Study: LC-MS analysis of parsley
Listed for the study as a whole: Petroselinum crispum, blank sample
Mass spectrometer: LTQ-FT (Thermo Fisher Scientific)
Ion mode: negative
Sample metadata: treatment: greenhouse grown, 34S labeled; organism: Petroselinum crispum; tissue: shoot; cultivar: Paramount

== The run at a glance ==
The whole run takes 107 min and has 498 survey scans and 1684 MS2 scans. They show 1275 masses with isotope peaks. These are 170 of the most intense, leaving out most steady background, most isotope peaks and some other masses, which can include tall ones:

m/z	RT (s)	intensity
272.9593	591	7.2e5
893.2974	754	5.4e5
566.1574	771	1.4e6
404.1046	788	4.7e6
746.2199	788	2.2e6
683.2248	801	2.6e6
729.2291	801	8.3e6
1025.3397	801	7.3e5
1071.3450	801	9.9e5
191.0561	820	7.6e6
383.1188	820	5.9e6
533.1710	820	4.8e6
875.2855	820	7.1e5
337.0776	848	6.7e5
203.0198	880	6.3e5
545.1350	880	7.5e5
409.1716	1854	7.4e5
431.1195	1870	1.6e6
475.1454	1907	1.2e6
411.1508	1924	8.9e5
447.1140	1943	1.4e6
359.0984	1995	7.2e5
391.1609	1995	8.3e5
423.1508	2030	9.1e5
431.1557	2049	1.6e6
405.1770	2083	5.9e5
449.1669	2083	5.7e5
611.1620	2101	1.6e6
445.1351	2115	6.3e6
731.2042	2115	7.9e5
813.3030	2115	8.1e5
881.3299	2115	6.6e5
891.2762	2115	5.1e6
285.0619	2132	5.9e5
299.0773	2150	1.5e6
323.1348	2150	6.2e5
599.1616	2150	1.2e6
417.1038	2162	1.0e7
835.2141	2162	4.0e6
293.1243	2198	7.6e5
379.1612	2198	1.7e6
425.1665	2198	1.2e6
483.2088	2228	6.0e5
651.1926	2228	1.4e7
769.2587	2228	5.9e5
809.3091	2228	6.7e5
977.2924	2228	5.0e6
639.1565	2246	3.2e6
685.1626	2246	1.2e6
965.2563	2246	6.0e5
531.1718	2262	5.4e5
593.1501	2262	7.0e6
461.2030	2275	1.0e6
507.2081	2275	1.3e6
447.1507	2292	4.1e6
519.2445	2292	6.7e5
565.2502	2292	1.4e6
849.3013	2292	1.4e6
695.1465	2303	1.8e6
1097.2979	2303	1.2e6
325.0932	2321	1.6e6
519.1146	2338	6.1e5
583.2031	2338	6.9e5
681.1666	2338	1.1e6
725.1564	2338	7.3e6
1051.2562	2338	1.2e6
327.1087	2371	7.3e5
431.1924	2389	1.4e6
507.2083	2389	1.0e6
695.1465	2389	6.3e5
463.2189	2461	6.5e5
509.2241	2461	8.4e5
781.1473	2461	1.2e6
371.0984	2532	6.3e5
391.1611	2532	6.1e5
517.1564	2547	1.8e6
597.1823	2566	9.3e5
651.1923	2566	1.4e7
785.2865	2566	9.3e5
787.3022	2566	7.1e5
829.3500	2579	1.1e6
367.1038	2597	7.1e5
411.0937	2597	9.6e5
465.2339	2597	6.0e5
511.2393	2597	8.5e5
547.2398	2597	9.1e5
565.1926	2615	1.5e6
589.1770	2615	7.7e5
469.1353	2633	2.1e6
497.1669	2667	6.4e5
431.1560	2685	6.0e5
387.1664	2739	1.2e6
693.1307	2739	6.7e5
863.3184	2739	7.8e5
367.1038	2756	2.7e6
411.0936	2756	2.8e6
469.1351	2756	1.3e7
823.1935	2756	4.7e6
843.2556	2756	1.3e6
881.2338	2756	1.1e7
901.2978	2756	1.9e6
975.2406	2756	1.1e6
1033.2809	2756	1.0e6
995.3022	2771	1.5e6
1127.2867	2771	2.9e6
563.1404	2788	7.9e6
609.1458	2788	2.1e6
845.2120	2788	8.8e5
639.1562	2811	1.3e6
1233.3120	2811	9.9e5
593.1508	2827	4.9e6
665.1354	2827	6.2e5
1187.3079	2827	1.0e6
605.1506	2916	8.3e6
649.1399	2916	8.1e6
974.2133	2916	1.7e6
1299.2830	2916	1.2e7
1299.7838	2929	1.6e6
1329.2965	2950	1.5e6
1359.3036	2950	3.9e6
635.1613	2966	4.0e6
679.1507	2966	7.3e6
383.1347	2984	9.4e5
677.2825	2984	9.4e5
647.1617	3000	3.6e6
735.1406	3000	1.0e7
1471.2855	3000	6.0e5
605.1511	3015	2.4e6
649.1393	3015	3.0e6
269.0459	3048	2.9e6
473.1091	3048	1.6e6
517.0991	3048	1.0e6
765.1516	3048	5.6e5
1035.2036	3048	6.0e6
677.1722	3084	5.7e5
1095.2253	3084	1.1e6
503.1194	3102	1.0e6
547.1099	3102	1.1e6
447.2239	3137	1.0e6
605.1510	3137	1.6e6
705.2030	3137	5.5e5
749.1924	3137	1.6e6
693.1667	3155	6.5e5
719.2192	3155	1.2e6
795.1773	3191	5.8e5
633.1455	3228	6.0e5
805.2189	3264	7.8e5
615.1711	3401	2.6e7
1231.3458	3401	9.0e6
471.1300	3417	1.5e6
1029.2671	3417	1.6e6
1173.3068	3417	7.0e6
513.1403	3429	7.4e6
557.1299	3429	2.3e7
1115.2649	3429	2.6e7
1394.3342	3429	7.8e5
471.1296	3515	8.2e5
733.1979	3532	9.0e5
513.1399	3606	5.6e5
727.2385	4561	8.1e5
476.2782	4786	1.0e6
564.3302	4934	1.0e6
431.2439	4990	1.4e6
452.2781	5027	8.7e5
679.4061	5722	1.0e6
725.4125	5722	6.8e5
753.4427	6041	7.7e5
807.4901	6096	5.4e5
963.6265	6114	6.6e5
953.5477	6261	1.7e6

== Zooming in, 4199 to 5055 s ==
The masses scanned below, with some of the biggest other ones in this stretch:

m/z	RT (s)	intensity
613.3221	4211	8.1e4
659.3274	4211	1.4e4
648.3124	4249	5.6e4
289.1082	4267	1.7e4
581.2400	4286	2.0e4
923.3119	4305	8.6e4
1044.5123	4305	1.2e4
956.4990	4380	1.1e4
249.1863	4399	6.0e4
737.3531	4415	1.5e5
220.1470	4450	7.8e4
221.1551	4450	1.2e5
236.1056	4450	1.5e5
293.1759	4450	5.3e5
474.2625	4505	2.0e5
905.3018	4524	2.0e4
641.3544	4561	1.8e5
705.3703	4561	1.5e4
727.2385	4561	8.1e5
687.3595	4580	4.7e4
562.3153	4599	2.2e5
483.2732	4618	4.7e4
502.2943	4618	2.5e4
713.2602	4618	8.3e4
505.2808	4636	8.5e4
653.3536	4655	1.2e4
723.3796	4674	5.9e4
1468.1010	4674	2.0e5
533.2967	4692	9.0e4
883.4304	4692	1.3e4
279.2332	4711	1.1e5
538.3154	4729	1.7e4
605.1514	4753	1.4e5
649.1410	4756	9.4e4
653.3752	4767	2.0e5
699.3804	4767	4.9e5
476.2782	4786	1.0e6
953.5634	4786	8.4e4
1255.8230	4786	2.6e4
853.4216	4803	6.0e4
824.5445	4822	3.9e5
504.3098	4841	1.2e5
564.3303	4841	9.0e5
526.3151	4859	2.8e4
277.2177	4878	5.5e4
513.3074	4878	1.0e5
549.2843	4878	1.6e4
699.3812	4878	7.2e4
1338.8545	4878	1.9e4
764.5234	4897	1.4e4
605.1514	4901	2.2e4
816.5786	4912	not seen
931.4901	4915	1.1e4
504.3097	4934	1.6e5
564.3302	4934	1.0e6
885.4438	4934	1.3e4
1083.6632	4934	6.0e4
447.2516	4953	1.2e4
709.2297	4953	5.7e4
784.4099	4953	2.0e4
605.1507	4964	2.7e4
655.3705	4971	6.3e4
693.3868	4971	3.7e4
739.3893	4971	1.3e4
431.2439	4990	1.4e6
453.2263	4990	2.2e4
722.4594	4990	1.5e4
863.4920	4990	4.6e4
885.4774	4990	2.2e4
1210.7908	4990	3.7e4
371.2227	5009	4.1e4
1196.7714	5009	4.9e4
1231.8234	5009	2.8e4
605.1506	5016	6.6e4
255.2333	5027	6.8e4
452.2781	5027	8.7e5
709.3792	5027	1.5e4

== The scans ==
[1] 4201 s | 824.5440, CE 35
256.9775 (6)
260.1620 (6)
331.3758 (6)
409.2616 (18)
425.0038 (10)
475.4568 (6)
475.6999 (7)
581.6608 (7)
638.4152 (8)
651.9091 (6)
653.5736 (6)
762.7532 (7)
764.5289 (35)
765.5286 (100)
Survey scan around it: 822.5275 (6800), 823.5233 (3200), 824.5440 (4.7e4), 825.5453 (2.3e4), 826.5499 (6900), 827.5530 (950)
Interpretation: A weak lead: PE O-38:6;O, C43H76NO8P, [M+CH3COO]-. Estimated probability 0.57.
Assigned peaks: m/z 765.5286 C43H76NO8P-•

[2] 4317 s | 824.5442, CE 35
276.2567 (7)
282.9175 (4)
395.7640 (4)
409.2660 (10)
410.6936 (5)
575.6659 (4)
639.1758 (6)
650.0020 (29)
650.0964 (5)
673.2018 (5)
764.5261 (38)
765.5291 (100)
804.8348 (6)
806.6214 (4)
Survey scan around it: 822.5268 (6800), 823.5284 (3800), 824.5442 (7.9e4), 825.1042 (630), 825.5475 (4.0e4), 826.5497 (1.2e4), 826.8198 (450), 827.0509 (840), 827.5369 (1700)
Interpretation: A weak lead: PE O-38:6;O, C43H76NO8P, [M+CH3COO]-. Estimated probability 0.57.
Assigned peaks: m/z 765.5291 C43H76NO8P-• | m/z 764.5261 C43H75NO8P- loss of C2H4O2

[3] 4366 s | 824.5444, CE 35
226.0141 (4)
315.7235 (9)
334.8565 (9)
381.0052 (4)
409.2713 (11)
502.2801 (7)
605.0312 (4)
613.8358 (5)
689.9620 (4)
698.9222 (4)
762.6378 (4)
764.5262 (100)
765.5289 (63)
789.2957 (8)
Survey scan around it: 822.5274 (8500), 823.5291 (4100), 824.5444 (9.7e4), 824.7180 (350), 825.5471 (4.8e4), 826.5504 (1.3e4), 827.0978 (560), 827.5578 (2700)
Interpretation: A weak lead: PE 38:5, C43H76NO8P, [M+CH3COO]-. Estimated probability 0.57.
Assigned peaks: m/z 765.5289 C43H76NO8P-• | m/z 764.5262 C43H75NO8P- loss of C2H4O2 | m/z 409.2713 C20H42O6P-

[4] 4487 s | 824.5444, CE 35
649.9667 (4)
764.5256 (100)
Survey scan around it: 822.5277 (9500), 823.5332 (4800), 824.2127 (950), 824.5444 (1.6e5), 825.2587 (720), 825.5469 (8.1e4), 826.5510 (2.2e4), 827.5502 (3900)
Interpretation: A weak lead: PE O-38:6;O, C43H76NO8P, [M+CH3COO]-. Estimated probability 0.69.
Assigned peaks: m/z 764.5256 C43H75NO8P- loss of C2H4O2

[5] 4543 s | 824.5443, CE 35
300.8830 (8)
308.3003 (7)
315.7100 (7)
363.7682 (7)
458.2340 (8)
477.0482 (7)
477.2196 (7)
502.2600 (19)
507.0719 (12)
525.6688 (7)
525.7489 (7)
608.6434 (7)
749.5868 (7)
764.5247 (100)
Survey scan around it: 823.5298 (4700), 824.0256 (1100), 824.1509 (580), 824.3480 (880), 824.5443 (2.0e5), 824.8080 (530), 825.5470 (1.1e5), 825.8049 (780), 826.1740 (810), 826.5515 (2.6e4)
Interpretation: Probably PE O-38:6;O, C43H76NO8P, as [M+CH3COO]-. Estimated probability 0.74.
Assigned peaks: m/z 764.5247 C43H75NO8P- loss of C2H4O2

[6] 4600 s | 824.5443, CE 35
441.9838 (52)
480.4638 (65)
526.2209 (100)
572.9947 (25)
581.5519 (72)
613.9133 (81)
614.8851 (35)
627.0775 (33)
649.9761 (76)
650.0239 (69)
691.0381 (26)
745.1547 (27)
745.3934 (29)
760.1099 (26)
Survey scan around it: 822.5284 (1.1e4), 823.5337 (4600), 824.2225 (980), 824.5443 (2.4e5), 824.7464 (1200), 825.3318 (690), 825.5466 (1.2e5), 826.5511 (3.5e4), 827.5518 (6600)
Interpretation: A weak lead: PC 36:5, C44H78NO8P, [M+HCOO]-. Much of the strong signal is not assigned to this ion.

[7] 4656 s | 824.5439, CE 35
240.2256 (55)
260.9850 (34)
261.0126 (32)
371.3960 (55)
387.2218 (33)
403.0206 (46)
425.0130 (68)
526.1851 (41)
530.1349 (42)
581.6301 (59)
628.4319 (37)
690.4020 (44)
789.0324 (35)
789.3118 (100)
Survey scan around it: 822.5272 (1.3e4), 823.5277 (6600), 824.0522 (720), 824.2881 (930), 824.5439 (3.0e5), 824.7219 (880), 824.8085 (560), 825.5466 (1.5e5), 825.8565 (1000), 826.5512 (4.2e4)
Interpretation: Tentative composition C45H79NO10P-. Much of the strong signal is not assigned to this ion.

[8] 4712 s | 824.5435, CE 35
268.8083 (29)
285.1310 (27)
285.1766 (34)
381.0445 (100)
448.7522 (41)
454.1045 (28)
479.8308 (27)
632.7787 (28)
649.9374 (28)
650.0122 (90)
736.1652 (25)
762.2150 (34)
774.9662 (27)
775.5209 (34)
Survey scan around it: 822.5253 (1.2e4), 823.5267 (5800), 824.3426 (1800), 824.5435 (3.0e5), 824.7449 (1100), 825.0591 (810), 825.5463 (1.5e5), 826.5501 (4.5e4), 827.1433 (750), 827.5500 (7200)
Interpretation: Tentative composition C45H79NO10P-. Much of the strong signal is not assigned to this ion.

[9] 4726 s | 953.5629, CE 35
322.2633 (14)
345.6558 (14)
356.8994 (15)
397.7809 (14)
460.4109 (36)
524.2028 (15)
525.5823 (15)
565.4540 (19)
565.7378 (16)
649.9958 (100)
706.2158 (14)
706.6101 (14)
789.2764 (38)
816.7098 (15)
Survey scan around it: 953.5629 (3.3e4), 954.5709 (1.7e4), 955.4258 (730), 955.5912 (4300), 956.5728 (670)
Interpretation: Tentative composition C46H87N2O14P2-. Another ion of the same compound would help confirm this. Much of the strong signal is not assigned to this ion.

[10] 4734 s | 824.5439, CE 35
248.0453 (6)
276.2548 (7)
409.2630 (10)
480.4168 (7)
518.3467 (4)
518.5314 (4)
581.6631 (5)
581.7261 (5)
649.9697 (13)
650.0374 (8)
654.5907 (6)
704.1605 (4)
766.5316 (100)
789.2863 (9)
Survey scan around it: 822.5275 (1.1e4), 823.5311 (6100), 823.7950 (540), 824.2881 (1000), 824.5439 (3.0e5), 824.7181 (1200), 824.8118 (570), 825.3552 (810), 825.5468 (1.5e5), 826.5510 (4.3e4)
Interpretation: Tentative composition C45H79NO10P-.

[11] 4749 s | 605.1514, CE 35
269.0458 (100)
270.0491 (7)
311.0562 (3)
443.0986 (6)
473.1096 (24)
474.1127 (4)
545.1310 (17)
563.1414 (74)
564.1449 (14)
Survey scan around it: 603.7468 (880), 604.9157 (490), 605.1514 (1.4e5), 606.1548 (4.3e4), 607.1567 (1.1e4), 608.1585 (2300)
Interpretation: Composition C28H29O15-; not identified further. Estimated probability 1.00.
Assigned peaks: m/z 563.1414 C26H27O14- loss of C2H2O | m/z 545.1310 C26H25O13- loss of C2H4O2 | m/z 473.1096 C23H21O11- | m/z 443.0986 C22H19O10- | m/z 269.0458 C15H9O5-

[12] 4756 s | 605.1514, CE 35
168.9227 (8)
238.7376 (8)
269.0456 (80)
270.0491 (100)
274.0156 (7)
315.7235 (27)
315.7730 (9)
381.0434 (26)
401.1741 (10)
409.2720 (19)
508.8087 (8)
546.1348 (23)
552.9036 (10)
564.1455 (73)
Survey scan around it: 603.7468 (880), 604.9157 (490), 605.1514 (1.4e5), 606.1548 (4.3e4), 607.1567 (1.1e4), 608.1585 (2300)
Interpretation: Tentative composition C28H29O15-.

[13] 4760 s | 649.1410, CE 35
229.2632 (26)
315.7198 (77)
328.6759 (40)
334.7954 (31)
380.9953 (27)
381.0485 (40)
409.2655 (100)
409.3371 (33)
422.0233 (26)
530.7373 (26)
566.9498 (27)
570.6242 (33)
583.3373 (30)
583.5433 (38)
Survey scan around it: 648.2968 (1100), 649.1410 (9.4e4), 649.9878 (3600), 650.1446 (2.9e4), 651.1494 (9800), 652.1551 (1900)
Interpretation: Reads as inorganic or metal-containing ion. Estimated probability 0.65.

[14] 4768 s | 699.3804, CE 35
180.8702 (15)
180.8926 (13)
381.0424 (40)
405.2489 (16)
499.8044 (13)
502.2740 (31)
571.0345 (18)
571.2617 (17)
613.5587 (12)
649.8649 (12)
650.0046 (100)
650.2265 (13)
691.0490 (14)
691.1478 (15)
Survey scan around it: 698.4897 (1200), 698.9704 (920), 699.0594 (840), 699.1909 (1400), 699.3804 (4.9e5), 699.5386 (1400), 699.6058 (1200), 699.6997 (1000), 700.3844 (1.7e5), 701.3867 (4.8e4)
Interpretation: Tentative composition C32H59O16-. Another ion of the same compound would help confirm this. Much of the strong signal is not assigned to this ion.

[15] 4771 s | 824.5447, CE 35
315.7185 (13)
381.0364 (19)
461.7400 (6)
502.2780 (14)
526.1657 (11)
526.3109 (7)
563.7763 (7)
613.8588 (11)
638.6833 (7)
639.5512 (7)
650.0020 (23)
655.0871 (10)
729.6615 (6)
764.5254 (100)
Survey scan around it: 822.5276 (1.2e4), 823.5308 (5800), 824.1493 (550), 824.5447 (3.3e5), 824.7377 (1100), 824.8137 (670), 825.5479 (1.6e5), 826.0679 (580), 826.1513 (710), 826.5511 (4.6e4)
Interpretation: A weak lead: PE O-38:6;O, C43H76NO8P, [M+CH3COO]-. Estimated probability 0.57.
Assigned peaks: m/z 764.5254 C43H75NO8P- loss of C2H4O2 | m/z 502.2780 C21H45NO10P-

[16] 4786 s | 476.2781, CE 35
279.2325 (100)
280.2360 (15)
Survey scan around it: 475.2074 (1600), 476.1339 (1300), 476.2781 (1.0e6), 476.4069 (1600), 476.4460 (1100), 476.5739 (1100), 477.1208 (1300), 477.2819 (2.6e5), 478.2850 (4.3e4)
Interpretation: Ion C23H43NO7P-, likely [M-H]- of C23H44NO7P; structure open. Estimated probability 0.99. Class: Glycerophospholipids.
Assigned peaks: m/z 279.2325 C18H31O2-

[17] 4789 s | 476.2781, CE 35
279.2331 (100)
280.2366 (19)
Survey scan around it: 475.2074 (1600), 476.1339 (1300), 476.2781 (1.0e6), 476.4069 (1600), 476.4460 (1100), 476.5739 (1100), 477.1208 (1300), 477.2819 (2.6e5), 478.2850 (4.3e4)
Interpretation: Ion C23H43NO7P-, likely [M-H]- of C23H44NO7P; structure open. Estimated probability 0.99. Class: Glycerophospholipids.
Assigned peaks: m/z 279.2331 C18H31O2-

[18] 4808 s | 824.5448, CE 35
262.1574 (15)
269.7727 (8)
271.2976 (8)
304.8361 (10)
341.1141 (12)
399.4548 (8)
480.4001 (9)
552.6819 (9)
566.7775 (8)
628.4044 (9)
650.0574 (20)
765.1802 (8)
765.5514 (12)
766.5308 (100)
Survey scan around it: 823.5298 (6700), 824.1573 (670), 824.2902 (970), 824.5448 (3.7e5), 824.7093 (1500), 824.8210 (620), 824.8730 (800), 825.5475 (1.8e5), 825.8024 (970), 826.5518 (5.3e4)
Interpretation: Tentative composition C45H79NO10P-. Much of the strong signal is not assigned to this ion.

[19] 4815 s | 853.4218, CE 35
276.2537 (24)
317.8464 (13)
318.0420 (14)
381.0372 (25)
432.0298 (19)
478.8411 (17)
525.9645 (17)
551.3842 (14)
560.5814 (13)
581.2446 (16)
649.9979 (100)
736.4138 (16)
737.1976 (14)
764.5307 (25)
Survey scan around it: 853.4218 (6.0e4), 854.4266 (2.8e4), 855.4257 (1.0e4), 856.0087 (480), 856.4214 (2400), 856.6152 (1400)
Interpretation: Tentative composition C43H65O17-. A better scan would help confirm this. Much of the strong signal is not assigned to this ion.

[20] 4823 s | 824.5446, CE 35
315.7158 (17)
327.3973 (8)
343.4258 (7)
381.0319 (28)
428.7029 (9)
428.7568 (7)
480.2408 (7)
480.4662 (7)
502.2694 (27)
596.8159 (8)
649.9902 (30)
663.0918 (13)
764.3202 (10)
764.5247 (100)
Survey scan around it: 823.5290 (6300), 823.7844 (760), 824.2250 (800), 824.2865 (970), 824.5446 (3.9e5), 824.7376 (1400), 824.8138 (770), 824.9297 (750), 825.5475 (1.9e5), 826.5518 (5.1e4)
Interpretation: A weak lead: PE 38:5, C43H76NO8P, [M+CH3COO]-. Estimated probability 0.57.
Assigned peaks: m/z 764.5247 C43H75NO8P- loss of C2H4O2 | m/z 502.2694 C25H43O8P-•

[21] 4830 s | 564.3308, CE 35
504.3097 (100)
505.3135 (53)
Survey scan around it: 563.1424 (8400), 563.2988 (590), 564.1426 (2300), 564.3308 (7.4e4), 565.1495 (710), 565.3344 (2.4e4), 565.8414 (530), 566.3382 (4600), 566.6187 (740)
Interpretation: Tentative composition C27H51NO9P-. Estimated probability 0.64.
Assigned peaks: m/z 504.3097 C25H47NO7P- loss of C2H4O2

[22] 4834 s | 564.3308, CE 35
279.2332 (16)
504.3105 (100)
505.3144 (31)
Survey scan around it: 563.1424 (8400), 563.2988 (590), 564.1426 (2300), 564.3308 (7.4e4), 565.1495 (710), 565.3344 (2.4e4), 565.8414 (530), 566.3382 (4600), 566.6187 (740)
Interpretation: Lipid: LPC 18:2 (C26H50NO7P, [M+HCOO]-). Double-bond position and branching are not determined.
Assigned peaks: m/z 504.3105 C25H47NO7P- loss of C2H4O2 | m/z 279.2332 C18H31O2-

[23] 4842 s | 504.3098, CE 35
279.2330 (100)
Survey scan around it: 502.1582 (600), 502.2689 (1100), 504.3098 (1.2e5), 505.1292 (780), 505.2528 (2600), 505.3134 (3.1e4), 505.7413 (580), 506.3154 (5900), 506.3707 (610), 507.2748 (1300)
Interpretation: Comes out with scan 22, which has this ion among its fragments, so it may be a piece formed before the scan. From this scan alone: Ion C25H47NO7P-, likely [M-H]- of C25H48NO7P; structure open. Estimated probability 0.98.
Assigned peaks: m/z 279.2330 C18H31O2-
Ranked candidates for C25H48NO7P [M-H]-: CCCCCC=CCC=CCCCCCCCC(=O)OCC(O)COP(=O)(O)OCCN(C)C (in silico) 13% | CCCCCC=CCC=CCCCCCCCC(=O)OC(CO)COP(=O)(O)OCCN(C)C 13% | none of these 74%

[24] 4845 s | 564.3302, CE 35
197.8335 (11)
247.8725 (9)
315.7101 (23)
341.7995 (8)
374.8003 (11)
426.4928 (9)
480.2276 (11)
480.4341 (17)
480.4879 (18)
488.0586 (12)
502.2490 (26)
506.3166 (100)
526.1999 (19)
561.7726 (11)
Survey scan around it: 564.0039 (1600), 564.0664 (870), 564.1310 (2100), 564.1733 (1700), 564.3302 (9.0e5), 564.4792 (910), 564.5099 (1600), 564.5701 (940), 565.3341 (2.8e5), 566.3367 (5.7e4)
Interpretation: Composition C27H51NO9P-; not identified further. A better scan would help confirm this. Much of the strong signal is not assigned to this ion.

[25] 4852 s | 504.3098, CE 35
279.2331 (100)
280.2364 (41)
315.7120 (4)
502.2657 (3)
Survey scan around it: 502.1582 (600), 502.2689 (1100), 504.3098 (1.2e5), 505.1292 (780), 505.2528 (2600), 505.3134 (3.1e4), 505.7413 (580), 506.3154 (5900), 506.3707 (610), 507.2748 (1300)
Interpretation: This mass peaks at the same time as that of scan 22, whose fragments include this mass, so it may be a piece broken off in the ion source. Without that clue: Tentative composition C25H47NO7P-. Estimated probability 0.73.
Assigned peaks: m/z 279.2331 C18H31O2-
Ranked candidates for C25H48NO7P [M-H]-: CCCCCC=CCC=CCCCCCCCC(=O)OC(CO)COP(=O)(O)OCCN(C)C 38% | none of these 62%

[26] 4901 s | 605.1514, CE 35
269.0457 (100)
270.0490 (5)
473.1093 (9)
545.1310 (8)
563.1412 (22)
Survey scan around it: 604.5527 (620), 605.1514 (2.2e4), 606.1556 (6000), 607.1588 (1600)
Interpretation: Ion C28H29O15-, likely [M-H]- of C28H30O15; structure open. Estimated probability 0.99.
Assigned peaks: m/z 563.1412 C26H27O14- loss of C2H2O | m/z 545.1310 C26H25O13- loss of C2H4O2 | m/z 473.1093 C23H21O11- | m/z 269.0457 C15H9O5-
Ranked candidates for C28H30O15 [M-H]-: 6''-Acetylapiin, CC(=O)OCC1OC(Oc2cc(O)c3c(=O)cc(-c4ccc(O)cc4)oc3c2)C(OC2OCC(O)(CO)C2O)C(O)C1O 15% | none of these 85%

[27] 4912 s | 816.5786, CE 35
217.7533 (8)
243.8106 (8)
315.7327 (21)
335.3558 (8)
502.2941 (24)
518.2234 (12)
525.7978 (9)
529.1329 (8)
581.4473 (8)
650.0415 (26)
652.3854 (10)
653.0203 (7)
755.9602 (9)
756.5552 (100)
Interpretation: Tentative composition C44H83NO10P-. A better scan would help confirm this. Estimated probability 0.62.
Assigned peaks: m/z 756.5552 C42H79NO8P- loss of C2H4O2 | m/z 502.2941 C25H45NO7P-

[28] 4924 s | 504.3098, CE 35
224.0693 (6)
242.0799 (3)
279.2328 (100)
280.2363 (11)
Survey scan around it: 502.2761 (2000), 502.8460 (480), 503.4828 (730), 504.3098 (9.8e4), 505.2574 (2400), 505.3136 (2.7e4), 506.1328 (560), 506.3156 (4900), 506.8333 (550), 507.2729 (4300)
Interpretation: Ion C25H47NO7P-, likely [M-H]- of C25H48NO7P; structure open. Estimated probability 0.98. Class: Glycerophospholipids.
Assigned peaks: m/z 279.2328 C18H31O2- | m/z 224.0693 C7H15NO5P-
Ranked candidates for C25H48NO7P [M-H]-: CCCCCC=CCC=CCCCCCCCC(=O)OCC(O)COP(=O)(O)OCCN(C)C (in silico) 13% | CCCCCC=CCC=CCCCCCCCC(=O)OC(CO)COP(=O)(O)OCCN(C)C 13% | none of these 74%

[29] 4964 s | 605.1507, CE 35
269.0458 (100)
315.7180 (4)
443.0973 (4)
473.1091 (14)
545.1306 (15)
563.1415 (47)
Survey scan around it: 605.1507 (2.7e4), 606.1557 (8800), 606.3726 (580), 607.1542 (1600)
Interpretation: Composition C28H29O15-; not identified further. Estimated probability 1.00.
Assigned peaks: m/z 563.1415 C26H27O14- loss of C2H2O | m/z 545.1306 C26H25O13- loss of C2H4O2 | m/z 473.1091 C23H21O11- | m/z 269.0458 C15H9O5-

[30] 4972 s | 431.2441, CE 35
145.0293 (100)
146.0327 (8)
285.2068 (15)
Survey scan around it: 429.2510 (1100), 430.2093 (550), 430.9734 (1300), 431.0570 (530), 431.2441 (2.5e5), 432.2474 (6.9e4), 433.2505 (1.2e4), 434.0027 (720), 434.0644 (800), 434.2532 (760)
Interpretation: Ion C25H35O6-, likely [M-H]- of C25H36O6; structure open. Estimated probability 0.99.
Assigned peaks: m/z 285.2068 C16H29O4- | m/z 145.0293 C9H5O2-

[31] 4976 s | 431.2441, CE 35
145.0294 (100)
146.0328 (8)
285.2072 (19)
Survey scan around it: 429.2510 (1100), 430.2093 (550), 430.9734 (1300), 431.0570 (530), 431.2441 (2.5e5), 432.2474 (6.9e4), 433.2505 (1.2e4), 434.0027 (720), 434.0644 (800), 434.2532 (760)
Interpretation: Ion C25H35O6-, likely [M-H]- of C25H36O6; structure open. Estimated probability 0.99.
Assigned peaks: m/z 285.2072 C16H29O4- | m/z 145.0294 C9H5O2-

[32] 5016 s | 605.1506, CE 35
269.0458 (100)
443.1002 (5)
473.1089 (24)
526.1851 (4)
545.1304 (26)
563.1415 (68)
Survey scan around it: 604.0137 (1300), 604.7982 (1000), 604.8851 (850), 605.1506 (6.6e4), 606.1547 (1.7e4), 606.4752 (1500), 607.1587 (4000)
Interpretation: Composition C28H29O15-; not identified further. Estimated probability 1.00.
Assigned peaks: m/z 563.1415 C26H27O14- loss of C2H2O | m/z 545.1304 C26H25O13- loss of C2H4O2 | m/z 473.1089 C23H21O11- | m/z 443.1002 C22H19O10- | m/z 269.0458 C15H9O5-

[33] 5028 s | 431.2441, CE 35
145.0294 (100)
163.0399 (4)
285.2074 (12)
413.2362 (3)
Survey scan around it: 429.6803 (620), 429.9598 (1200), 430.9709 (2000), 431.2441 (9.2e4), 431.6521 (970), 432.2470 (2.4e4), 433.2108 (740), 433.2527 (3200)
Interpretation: Ion C25H35O6-, likely [M-H]- of C25H36O6; structure open. Estimated probability 0.99.
Assigned peaks: m/z 285.2074 C16H29O4- | m/z 145.0294 C9H5O2-

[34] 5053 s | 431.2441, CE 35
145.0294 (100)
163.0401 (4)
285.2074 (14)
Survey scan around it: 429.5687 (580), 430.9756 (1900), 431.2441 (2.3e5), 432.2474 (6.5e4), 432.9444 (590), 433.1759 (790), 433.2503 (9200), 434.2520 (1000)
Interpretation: Ion C25H35O6-, likely [M-H]- of C25H36O6; structure open. Estimated probability 0.99.
Assigned peaks: m/z 285.2074 C16H29O4- | m/z 163.0401 C9H7O3- | m/z 145.0294 C9H5O2-

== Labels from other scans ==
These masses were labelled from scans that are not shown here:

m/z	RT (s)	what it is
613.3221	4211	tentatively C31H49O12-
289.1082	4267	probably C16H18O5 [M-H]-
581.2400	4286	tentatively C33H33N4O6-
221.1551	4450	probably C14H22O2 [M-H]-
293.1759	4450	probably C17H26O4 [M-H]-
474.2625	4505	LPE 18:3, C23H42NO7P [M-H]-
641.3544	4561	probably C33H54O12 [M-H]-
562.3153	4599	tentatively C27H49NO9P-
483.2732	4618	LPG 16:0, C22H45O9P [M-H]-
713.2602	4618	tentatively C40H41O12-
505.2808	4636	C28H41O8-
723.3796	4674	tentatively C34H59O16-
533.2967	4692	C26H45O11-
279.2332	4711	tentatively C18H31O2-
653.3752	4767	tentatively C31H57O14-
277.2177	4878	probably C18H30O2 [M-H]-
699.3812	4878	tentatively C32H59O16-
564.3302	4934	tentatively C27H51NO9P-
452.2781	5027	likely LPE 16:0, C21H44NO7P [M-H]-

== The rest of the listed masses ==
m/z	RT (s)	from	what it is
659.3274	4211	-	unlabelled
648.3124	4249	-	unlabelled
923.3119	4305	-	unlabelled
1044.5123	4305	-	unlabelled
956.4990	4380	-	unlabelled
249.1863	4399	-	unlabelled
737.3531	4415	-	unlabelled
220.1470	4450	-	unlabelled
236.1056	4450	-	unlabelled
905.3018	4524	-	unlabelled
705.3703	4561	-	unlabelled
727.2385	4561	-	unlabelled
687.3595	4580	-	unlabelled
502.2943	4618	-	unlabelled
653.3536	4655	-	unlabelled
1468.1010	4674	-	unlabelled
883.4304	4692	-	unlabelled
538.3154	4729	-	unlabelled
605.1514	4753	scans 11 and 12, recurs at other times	C28H29O15- (perhaps background, or a peak's tail)
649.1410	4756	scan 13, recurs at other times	probably an inorganic or metal-containing ion (perhaps background, or a peak's tail)
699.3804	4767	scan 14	tentatively C32H59O16- (the spectrum may be mixed)
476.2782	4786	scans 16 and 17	probably C23H44NO7P [M-H]-
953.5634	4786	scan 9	tentatively C46H87N2O14P2- (the spectrum may be mixed)
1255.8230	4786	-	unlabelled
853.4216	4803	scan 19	tentatively C43H65O17- (the spectrum may be mixed)
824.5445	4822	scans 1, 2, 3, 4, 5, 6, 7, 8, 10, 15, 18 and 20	likely PE O-38:6;O, C43H76NO8P [M+CH3COO]-
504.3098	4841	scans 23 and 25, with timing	C25H47NO7P-, probably an in-source fragment of the molecule that gives 564.3303 (LPC 18:2)
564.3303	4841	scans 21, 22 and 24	LPC 18:2, C26H50NO7P [M+HCOO]-
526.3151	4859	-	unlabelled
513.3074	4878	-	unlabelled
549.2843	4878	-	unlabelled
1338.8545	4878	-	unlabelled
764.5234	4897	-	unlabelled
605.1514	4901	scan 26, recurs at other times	probably C28H30O15 [M-H]- (perhaps background, or a peak's tail)
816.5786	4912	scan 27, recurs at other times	tentatively C44H83NO10P- (not in the survey scan, so doubtful) (perhaps background, or a peak's tail)
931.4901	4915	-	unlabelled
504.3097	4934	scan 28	probably C25H48NO7P [M-H]-
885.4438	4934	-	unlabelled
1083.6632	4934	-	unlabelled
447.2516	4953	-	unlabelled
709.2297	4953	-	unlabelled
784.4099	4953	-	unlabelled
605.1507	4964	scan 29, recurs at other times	C28H29O15- (perhaps background, or a peak's tail)
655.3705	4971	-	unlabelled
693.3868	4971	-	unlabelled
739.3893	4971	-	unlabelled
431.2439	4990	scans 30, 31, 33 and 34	probably C25H36O6 [M-H]-
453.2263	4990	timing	probably [M+Na-2H]- of the molecule that gives 431.2439 (C25H36O6)
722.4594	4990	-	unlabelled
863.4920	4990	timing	probably [2M-H]- of the molecule that gives 431.2439 (C25H36O6)
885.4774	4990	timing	probably [2M+Na-2H]- of the molecule that gives 431.2439 (C25H36O6)
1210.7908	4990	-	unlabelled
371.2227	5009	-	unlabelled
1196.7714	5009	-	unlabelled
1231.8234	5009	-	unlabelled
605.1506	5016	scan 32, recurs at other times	C28H29O15- (perhaps background, or a peak's tail)
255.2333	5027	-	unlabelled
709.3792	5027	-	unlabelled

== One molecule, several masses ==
- At 4841 s, 2 masses probably come from one molecule, LPC 18:2 (C26H50NO7P): 564.3303 [M+HCOO]- and 504.3098 fragment.
- At 4990 s, 4 masses probably come from one molecule, C25H36O6: 431.2439 [M-H]-, 453.2263 [M+Na-2H]-, 863.4920 [2M-H]- and 885.4774 [2M+Na-2H]-.